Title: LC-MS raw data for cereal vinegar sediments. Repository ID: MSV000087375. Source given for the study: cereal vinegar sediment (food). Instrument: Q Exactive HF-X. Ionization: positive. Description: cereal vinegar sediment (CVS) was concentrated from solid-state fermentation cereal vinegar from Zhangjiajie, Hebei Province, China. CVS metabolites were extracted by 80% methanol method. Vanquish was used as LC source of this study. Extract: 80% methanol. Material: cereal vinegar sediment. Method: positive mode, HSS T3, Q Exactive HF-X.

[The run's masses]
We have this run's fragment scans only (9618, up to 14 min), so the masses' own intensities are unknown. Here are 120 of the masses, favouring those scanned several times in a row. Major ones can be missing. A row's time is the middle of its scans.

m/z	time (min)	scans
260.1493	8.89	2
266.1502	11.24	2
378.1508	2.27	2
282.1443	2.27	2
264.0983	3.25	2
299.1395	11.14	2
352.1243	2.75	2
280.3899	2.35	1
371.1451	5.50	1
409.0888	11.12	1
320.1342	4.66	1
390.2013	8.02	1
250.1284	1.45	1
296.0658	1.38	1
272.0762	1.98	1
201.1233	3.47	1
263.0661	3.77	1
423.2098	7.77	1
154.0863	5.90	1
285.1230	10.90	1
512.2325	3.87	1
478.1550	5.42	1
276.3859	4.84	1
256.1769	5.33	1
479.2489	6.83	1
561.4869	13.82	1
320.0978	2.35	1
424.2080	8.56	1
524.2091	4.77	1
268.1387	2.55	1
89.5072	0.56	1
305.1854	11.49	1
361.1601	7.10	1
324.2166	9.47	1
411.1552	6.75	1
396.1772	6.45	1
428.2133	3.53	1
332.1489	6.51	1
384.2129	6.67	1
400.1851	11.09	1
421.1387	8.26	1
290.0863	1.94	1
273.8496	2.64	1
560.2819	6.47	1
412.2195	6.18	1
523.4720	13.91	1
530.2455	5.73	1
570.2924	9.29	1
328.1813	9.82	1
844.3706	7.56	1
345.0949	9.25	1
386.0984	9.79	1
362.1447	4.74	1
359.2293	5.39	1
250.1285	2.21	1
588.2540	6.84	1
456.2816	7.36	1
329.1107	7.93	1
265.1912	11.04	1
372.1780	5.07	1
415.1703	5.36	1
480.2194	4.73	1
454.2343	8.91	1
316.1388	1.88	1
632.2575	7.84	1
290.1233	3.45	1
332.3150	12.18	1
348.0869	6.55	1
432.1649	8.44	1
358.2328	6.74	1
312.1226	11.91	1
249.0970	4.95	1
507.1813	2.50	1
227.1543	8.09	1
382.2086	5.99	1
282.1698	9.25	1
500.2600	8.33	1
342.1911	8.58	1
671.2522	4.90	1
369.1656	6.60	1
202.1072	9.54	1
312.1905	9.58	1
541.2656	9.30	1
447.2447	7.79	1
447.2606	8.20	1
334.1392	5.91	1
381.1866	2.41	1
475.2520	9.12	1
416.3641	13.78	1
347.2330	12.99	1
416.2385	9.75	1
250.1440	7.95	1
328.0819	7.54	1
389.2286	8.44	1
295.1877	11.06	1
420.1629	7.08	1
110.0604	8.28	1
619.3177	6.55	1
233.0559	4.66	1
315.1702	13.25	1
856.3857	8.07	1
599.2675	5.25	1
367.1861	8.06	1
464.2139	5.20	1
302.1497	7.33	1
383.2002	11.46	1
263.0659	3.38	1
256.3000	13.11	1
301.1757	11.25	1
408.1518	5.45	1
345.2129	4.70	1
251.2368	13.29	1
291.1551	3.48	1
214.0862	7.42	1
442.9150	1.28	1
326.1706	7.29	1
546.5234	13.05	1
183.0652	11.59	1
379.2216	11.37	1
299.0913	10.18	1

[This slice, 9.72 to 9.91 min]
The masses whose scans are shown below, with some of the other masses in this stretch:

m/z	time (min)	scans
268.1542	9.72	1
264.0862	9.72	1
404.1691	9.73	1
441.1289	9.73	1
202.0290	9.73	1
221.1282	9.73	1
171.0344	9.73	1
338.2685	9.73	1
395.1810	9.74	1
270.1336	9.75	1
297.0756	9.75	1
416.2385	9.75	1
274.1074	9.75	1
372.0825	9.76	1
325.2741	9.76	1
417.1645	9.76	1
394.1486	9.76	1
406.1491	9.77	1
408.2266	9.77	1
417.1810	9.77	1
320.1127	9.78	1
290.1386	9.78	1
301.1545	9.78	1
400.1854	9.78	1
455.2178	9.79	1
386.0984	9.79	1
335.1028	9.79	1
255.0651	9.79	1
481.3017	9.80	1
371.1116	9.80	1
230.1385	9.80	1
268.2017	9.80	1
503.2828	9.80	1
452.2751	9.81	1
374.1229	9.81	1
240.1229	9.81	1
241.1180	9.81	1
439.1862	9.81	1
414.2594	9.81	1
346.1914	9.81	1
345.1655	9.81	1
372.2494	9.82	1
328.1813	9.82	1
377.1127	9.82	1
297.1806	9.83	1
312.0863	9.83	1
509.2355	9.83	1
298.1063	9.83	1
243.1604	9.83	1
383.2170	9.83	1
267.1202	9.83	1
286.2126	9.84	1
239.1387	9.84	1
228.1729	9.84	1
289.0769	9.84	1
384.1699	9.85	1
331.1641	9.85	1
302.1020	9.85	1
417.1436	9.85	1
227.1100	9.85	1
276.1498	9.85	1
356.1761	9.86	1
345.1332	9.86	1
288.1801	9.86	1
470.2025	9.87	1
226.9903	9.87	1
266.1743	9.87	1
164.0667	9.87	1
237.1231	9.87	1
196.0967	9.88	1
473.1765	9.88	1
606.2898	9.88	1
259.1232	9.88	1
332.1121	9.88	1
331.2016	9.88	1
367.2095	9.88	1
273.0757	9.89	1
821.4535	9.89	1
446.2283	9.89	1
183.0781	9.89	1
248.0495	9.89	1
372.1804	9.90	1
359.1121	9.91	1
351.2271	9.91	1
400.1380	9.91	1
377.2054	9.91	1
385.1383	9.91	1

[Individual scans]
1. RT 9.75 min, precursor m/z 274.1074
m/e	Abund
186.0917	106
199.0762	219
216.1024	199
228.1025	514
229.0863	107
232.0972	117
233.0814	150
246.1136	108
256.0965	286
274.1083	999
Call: The ion is C15H16NO4+. May be an in-source fragment. Confidence 1.00.
Assigned peaks: 186.0917 = C12H12NO+ | 199.0762 = C13H11O2+ | 216.1024 = C13H14NO2+ | 228.1025 = C14H14NO2+ | 229.0863 = C14H13O3+ | 232.0972 = C13H14NO3+ | 233.0814 = C13H13O4+ | 246.1136 = C14H16NO3+ | 274.1083 = C15H16NO4+ (precursor)

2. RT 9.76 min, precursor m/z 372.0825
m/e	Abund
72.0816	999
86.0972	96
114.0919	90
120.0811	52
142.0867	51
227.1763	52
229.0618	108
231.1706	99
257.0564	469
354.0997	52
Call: Candidate ion formulas, none certain: C17H14N3O7+ 0.65. Top candidate: [M+H]+ of C17H13N3O7. If C17H14N3O7+: peaks explained: 257.0564 C13H9N2O4+, 229.0618 C12H9N2O3+.

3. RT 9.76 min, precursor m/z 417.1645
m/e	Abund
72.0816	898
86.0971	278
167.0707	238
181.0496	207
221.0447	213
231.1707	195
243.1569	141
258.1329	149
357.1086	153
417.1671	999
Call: Fragments with one fitting formula: 86.0971 C5H12N+, 72.0816 C4H10N+. Commonly read as 86.0971 (leucine or isoleucine immonium), though other structures fit.

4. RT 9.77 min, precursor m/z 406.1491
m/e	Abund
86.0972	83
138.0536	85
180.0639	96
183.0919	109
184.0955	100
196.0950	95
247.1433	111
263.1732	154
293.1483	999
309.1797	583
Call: Fragments with one fitting formula: 86.0972 C5H12N+.

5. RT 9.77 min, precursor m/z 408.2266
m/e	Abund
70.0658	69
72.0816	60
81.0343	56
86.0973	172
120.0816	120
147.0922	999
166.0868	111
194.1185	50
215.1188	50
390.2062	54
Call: Fragments with one fitting formula: 147.0922 C9H11N2+, 120.0816 C8H10N+, 86.0973 C5H12N+, 81.0343 C5H5O+, 72.0816 C4H10N+, 70.0658 C4H8N+. Commonly read as 86.0973 (leucine or isoleucine immonium), though other structures fit.

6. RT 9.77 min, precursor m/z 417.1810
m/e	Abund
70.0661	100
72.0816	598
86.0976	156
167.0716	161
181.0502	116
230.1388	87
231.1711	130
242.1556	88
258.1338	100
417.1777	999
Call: Fragments with one fitting formula: 167.0716 C9H11O3+, 72.0816 C4H10N+, 70.0661 C4H8N+. Commonly read as 70.0661 (proline immonium), though other structures fit.

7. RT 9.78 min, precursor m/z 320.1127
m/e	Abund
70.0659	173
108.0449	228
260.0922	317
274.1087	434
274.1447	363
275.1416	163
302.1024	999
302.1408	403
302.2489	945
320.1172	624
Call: The ion is C16H18NO6+.

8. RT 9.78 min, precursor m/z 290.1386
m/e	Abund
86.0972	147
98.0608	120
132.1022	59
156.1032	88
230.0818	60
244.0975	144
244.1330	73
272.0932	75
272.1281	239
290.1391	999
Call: The ion is C16H20NO4+. Confidence 1.00.
Assigned peaks: 86.0972 = C5H12N+ | 98.0608 = C5H8NO+ | 132.1022 = C6H14NO2+ | 156.1032 = C8H14NO2+ | 230.0818 = C13H12NO3+ | 244.0975 = C14H14NO3+ | 290.1391 = C16H20NO4+ (precursor)

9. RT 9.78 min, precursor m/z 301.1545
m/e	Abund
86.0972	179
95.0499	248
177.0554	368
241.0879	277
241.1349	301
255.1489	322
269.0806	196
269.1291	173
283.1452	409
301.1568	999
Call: Tentative composition C17H21N2O3+. Confidence 0.70.
Assigned peaks: 86.0972 = C5H12N+ | 95.0499 = C6H7O+ | 177.0554 = C10H9O3+ | 241.0879 = C15H13O3+ | 241.1349 = C15H17N2O+ | 269.1291 = C16H17N2O2+ | 283.1452 = C17H19N2O2+ | 301.1568 = C17H21N2O3+ (precursor)

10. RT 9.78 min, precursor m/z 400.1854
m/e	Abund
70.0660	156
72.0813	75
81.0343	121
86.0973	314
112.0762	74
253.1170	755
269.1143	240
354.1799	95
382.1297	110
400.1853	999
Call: Fragments with one fitting formula: 112.0762 C6H10NO+, 86.0973 C5H12N+, 81.0343 C5H5O+, 72.0813 C4H10N+, 70.0660 C4H8N+. Commonly read as 86.0973 (leucine or isoleucine immonium), 70.0660 (proline immonium), though other structures fit.

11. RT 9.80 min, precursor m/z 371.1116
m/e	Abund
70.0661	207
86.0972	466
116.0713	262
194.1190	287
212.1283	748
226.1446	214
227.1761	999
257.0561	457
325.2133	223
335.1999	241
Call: Fragments with one fitting formula: 116.0713 C5H10NO2+, 86.0972 C5H12N+, 70.0661 C4H8N+. Commonly read as 86.0972 (leucine or isoleucine immonium), 70.0661 (proline immonium), though other structures fit.

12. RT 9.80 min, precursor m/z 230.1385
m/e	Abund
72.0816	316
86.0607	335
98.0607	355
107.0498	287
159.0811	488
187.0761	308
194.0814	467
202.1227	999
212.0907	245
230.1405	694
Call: Ion C11H20NO4+, likely [M+H]+ of C11H19NO4; structure open. Confidence 0.72.
Assigned peaks: 72.0816 = C4H10N+ | 86.0607 = C4H8NO+ | 98.0607 = C5H8NO+ | 107.0498 = C7H7O+ | 159.0811 = C11H11O+ | 230.1405 = C11H20NO4+ (precursor)

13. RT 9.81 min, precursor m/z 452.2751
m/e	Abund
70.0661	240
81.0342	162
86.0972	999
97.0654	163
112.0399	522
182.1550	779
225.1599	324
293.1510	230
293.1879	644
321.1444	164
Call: Fragments with one fitting formula: 112.0399 C5H6NO2+, 97.0654 C6H9O+, 86.0972 C5H12N+, 81.0342 C5H5O+, 70.0661 C4H8N+. Commonly read as 86.0972 (leucine or isoleucine immonium), 70.0661 (proline immonium), though other structures fit. Candidate ion formulas, none certain: C23H38N3O6+ 0.18.

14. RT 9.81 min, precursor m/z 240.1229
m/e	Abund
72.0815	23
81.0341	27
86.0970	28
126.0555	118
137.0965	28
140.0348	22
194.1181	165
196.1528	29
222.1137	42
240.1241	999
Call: Ion C12H18NO4+, likely [M+H]+ of C12H17NO4; structure open. Confidence 0.91.
Assigned peaks: 72.0815 = C4H10N+ | 81.0341 = C5H5O+ | 86.0970 = C5H12N+ | 126.0555 = C6H8NO2+ | 137.0965 = C9H13O+ | 140.0348 = C6H6NO3+ | 194.1181 = C11H16NO2+ | 222.1137 = C12H16NO3+ | 240.1241 = C12H18NO4+ (precursor)

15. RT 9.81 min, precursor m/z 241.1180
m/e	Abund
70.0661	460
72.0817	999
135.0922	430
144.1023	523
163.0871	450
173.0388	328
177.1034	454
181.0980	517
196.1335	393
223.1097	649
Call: Ion C11H17N2O4+, likely [M+H]+ of C11H16N2O4; structure open. Confidence 0.74.
Assigned peaks: 70.0661 = C4H8N+ | 72.0817 = C4H10N+ | 135.0922 = C8H11N2+ | 144.1023 = C7H14NO2+ | 163.0871 = C9H11N2O+ | 177.1034 = C10H13N2O+ | 181.0980 = C9H13N2O2+ | 223.1097 = C11H15N2O3+

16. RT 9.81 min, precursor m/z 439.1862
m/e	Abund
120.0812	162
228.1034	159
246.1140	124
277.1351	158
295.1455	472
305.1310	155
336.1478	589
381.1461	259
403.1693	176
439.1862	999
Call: C24H27N2O6+ fits the precursor's mass; [M+H]+ of C24H26N2O6. Structure not assigned.
Assigned peaks: 120.0812 = C8H10N+ | 228.1034 = C14H14NO2+ | 246.1140 = C14H16NO3+ | 277.1351 = C18H17N2O+ | 295.1455 = C18H19N2O2+ | 305.1310 = C19H17N2O2+ | 336.1478 = C20H20N2O3+• | 381.1461 = C21H21N2O5+ | 439.1862 = C24H27N2O6+ (precursor)

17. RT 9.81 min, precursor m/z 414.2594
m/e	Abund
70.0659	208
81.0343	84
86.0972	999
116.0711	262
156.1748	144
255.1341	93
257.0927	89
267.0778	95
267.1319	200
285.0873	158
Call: Tentative composition C20H36N3O6+. Confidence 0.57.
Ranked candidates for C20H35N3O6 [M+H]+: CCC(C)C(NC(=O)C(CC(C)C)NC(=O)C(C)O)C(=O)N1CCCC1C(=O)O (in silico) (8%) | CC(C)CC(NC(=O)C(C)O)C(=O)NC(CC(C)C)C(=O)N1CCCC1C(=O)O (in silico) (4%) | something else (88%)
Assigned peaks: 70.0659 = C4H8N+ | 81.0343 = C5H5O+ | 86.0972 = C5H12N+ | 116.0711 = C5H10NO2+ | 156.1748 = C10H22N+ | 255.1341 = C12H19N2O4+

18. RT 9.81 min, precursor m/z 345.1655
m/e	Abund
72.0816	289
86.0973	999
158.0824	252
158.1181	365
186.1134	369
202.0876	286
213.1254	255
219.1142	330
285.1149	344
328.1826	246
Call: Losses from the precursor: C5H8O4 to 213.1254. Fragments with one fitting formula: 158.1181 C8H16NO2+, 158.0824 C7H12NO3+, 86.0973 C5H12N+, 72.0816 C4H10N+. Commonly read as 86.0973 (leucine or isoleucine immonium), though other structures fit. Candidate ion formulas, none certain: C15H25N2O7+ 0.37.

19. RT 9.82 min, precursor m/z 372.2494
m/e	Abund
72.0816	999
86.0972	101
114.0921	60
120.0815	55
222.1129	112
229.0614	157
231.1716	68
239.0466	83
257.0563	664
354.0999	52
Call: Ion C18H34N3O5+, likely [M+H]+ of C18H33N3O5; structure open. Confidence 0.98.
Assigned peaks: 72.0816 = C4H10N+ | 86.0972 = C5H12N+ | 114.0921 = C6H12NO+ | 120.0815 = C8H10N+ | 231.1716 = C11H23N2O3+

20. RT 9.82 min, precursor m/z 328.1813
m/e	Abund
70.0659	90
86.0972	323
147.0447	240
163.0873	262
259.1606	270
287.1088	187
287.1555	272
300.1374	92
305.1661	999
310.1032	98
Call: Fragments with one fitting formula: 86.0972 C5H12N+, 70.0659 C4H8N+. Commonly read as 86.0972 (leucine or isoleucine immonium), though other structures fit.

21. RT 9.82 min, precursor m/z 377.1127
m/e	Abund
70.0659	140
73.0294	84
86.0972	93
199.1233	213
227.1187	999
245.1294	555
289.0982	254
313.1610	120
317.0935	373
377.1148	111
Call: Tentative composition C21H17N2O5+.

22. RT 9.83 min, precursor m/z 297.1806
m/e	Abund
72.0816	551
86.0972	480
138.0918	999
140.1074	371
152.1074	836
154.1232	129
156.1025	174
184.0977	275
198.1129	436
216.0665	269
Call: The ion is C15H25N2O4+. Confidence 0.99.
Assigned peaks: 72.0816 = C4H10N+ | 86.0972 = C5H12N+ | 138.0918 = C8H12NO+ | 140.1074 = C8H14NO+ | 152.1074 = C9H14NO+ | 154.1232 = C9H16NO+ | 156.1025 = C8H14NO2+ | 184.0977 = C9H14NO3+ | 198.1129 = C10H16NO3+

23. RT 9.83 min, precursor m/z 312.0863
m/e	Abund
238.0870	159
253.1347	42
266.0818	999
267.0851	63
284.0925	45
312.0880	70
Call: Ion C17H14NO5+, likely [M+H]+ of C17H13NO5; structure open. Confidence 0.73.
Assigned peaks: 238.0870 = C15H12NO2+ | 266.0818 = C16H12NO3+ | 284.0925 = C16H14NO4+ | 312.0880 = C17H14NO5+ (precursor)

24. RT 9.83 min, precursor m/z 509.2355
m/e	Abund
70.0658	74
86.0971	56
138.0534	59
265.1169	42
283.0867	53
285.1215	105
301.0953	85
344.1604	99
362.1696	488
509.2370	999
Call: Fragments with one fitting formula: 86.0971 C5H12N+, 70.0658 C4H8N+. Commonly read as 70.0658 (proline immonium), though other structures fit.

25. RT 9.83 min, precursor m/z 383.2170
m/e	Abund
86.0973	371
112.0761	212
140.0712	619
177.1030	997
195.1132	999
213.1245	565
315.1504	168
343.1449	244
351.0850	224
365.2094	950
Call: Ion C19H31N2O6+, likely [M+H]+ of C19H30N2O6; structure open. Confidence 0.82.
Assigned peaks: 86.0973 = C5H12N+ | 112.0761 = C6H10NO+ | 140.0712 = C7H10NO2+ | 177.1030 = C10H13N2O+ | 195.1132 = C10H15N2O2+ | 213.1245 = C10H17N2O3+ | 365.2094 = C19H29N2O5+

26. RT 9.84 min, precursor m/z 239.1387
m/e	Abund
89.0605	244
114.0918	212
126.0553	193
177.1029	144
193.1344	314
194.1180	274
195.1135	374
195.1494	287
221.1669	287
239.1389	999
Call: The ion is C12H19N2O3+. Confidence 0.90.
Assigned peaks: 114.0918 = C6H12NO+ | 126.0553 = C6H8NO2+ | 177.1029 = C10H13N2O+ | 193.1344 = C11H17N2O+ | 194.1180 = C11H16NO2+ | 195.1135 = C10H15N2O2+ | 195.1494 = C11H19N2O+ | 239.1389 = C12H19N2O3+ (precursor)

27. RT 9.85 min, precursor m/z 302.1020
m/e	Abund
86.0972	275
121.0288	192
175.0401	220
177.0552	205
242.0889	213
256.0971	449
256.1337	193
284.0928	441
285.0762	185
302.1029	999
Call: The ion is C16H16NO5+. Confidence 0.99.
Assigned peaks: 121.0288 = C7H5O2+ | 175.0401 = C10H7O3+ | 177.0552 = C10H9O3+ | 256.0971 = C15H14NO3+ | 284.0928 = C16H14NO4+ | 285.0762 = C16H13O5+ | 302.1029 = C16H16NO5+ (precursor)

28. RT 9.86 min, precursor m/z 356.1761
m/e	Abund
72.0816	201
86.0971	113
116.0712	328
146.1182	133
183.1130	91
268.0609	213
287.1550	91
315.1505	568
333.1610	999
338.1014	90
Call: Fragments with one fitting formula: 146.1182 C7H16NO2+, 116.0712 C5H10NO2+, 86.0971 C5H12N+, 72.0816 C4H10N+.

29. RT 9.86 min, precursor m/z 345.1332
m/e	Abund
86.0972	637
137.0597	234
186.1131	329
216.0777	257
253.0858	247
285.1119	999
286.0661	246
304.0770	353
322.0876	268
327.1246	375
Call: Losses from the precursor: H2O to 327.1246. Fragments with one fitting formula: 86.0972 C5H12N+. Commonly read as 86.0972 (leucine or isoleucine immonium), though other structures fit.

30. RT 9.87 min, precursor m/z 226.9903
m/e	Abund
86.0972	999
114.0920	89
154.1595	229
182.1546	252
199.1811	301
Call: No annotation.

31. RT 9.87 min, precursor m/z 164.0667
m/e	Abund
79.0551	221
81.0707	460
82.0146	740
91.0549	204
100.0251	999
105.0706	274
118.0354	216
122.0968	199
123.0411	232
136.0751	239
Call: Fragments with one fitting formula: 105.0706 C8H9+, 91.0549 C7H7+. Commonly read as 91.0549 (benzyl or tropylium), though other structures fit.

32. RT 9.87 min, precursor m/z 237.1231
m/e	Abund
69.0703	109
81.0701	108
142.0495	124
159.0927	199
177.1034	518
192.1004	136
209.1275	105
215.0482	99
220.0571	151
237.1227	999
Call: Losses from the precursor: C2H4O2 to 177.1034. Candidate ion formulas, none certain: C12H17N2O3+ 0.82. Top candidate: [M+H]+ of C12H16N2O3. If C12H17N2O3+: peaks explained: 177.1034 C10H13N2O+, 159.0927 C10H11N2+, 81.0701 C6H9+, 69.0703 C5H9+.

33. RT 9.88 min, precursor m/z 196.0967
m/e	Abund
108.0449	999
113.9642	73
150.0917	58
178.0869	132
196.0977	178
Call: The ion is C10H14NO3+. Confidence 1.00.
Assigned peaks: 108.0449 = C6H6NO+ | 150.0917 = C9H12NO+ | 178.0869 = C10H12NO2+ | 196.0977 = C10H14NO3+ (precursor)

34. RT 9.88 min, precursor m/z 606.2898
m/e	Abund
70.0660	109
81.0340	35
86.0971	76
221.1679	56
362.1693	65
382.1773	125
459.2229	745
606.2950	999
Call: Ion C30H41N5NaO7+, likely [M+Na]+ of C30H41N5O7; structure open. Confidence 0.96. Likely class: Polypeptides.
Assigned peaks: 70.0660 = C4H8N+ | 81.0340 = C5H5O+ | 86.0971 = C5H12N+ | 382.1773 = C21H24N3O4+ | 459.2229 = C21H32N4NaO6+ | 606.2950 = C30H41N5NaO7+ (precursor)

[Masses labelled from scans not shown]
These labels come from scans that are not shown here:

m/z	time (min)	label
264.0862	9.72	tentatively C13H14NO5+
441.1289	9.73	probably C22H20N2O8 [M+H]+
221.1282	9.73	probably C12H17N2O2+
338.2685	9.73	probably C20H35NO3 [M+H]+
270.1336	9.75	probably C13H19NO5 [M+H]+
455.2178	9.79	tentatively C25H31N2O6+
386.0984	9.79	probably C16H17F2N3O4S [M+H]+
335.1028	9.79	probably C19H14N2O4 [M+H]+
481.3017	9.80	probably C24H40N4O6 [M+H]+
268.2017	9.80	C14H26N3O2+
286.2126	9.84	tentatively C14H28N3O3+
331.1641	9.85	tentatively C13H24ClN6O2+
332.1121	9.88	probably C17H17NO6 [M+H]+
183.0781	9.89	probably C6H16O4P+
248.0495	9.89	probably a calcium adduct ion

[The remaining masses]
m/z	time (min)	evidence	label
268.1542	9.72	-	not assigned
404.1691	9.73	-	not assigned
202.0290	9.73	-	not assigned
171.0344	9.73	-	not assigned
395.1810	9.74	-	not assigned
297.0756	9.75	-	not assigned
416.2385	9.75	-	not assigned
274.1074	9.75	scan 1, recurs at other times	C15H16NO4+ (perhaps background, or a peak's tail)
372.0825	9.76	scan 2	not assigned
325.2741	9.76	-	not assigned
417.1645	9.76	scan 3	not assigned
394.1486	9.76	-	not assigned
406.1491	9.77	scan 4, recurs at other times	not assigned (perhaps background, or a peak's tail)
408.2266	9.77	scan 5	not assigned
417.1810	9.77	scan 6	not assigned
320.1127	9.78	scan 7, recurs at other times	probably C16H18NO6+ (perhaps background, or a peak's tail)
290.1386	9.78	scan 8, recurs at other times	C16H20NO4+ (perhaps background, or a peak's tail)
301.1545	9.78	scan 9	tentatively C17H21N2O3+
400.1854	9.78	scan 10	not assigned
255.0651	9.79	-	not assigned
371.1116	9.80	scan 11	not assigned
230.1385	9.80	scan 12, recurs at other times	probably C11H19NO4 [M+H]+ (perhaps background, or a peak's tail)
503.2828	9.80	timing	probably [M+Na]+ of the molecule that gives 481.3017 (C24H40N4O6)
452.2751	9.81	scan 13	not assigned
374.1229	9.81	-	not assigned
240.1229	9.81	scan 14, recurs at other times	probably C12H17NO4 [M+H]+ (perhaps background, or a peak's tail)
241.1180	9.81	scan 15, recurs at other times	probably C11H16N2O4 [M+H]+ (perhaps background, or a peak's tail)
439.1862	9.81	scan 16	probably C24H26N2O6 [M+H]+
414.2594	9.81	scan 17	tentatively C20H36N3O6+
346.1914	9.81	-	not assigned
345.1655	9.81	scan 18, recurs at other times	not assigned (perhaps background, or a peak's tail)
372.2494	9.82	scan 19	probably C18H33N3O5 [M+H]+
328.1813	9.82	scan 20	not assigned
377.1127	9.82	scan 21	tentatively C21H17N2O5+
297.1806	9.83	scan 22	C15H25N2O4+
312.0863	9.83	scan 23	probably C17H13NO5 [M+H]+
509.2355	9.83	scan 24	not assigned
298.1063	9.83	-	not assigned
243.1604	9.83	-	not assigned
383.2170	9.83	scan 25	probably C19H30N2O6 [M+H]+
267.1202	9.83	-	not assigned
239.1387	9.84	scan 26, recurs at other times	C12H19N2O3+ (perhaps background, or a peak's tail)
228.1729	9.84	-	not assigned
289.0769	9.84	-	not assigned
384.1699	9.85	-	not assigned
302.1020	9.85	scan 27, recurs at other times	C16H16NO5+ (perhaps background, or a peak's tail)
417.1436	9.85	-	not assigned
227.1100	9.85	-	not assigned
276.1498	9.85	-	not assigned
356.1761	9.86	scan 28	not assigned
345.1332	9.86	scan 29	not assigned
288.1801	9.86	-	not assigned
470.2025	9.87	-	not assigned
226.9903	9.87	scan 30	not assigned
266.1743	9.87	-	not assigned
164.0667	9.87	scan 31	not assigned
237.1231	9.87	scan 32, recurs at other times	not assigned (perhaps background, or a peak's tail)
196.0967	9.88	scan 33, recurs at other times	C10H14NO3+ (perhaps background, or a peak's tail)
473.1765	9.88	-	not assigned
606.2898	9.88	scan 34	probably C30H41N5O7 [M+Na]+
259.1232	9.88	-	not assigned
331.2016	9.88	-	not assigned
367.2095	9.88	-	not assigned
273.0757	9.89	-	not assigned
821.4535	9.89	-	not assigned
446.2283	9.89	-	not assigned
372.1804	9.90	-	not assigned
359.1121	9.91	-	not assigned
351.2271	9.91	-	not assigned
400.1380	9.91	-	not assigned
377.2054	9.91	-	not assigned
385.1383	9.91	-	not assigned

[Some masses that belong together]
- At 9.80 min, 2 masses probably come from one molecule, C24H40N4O6: 481.3017 [M+H]+ and 503.2828 [M+Na]+.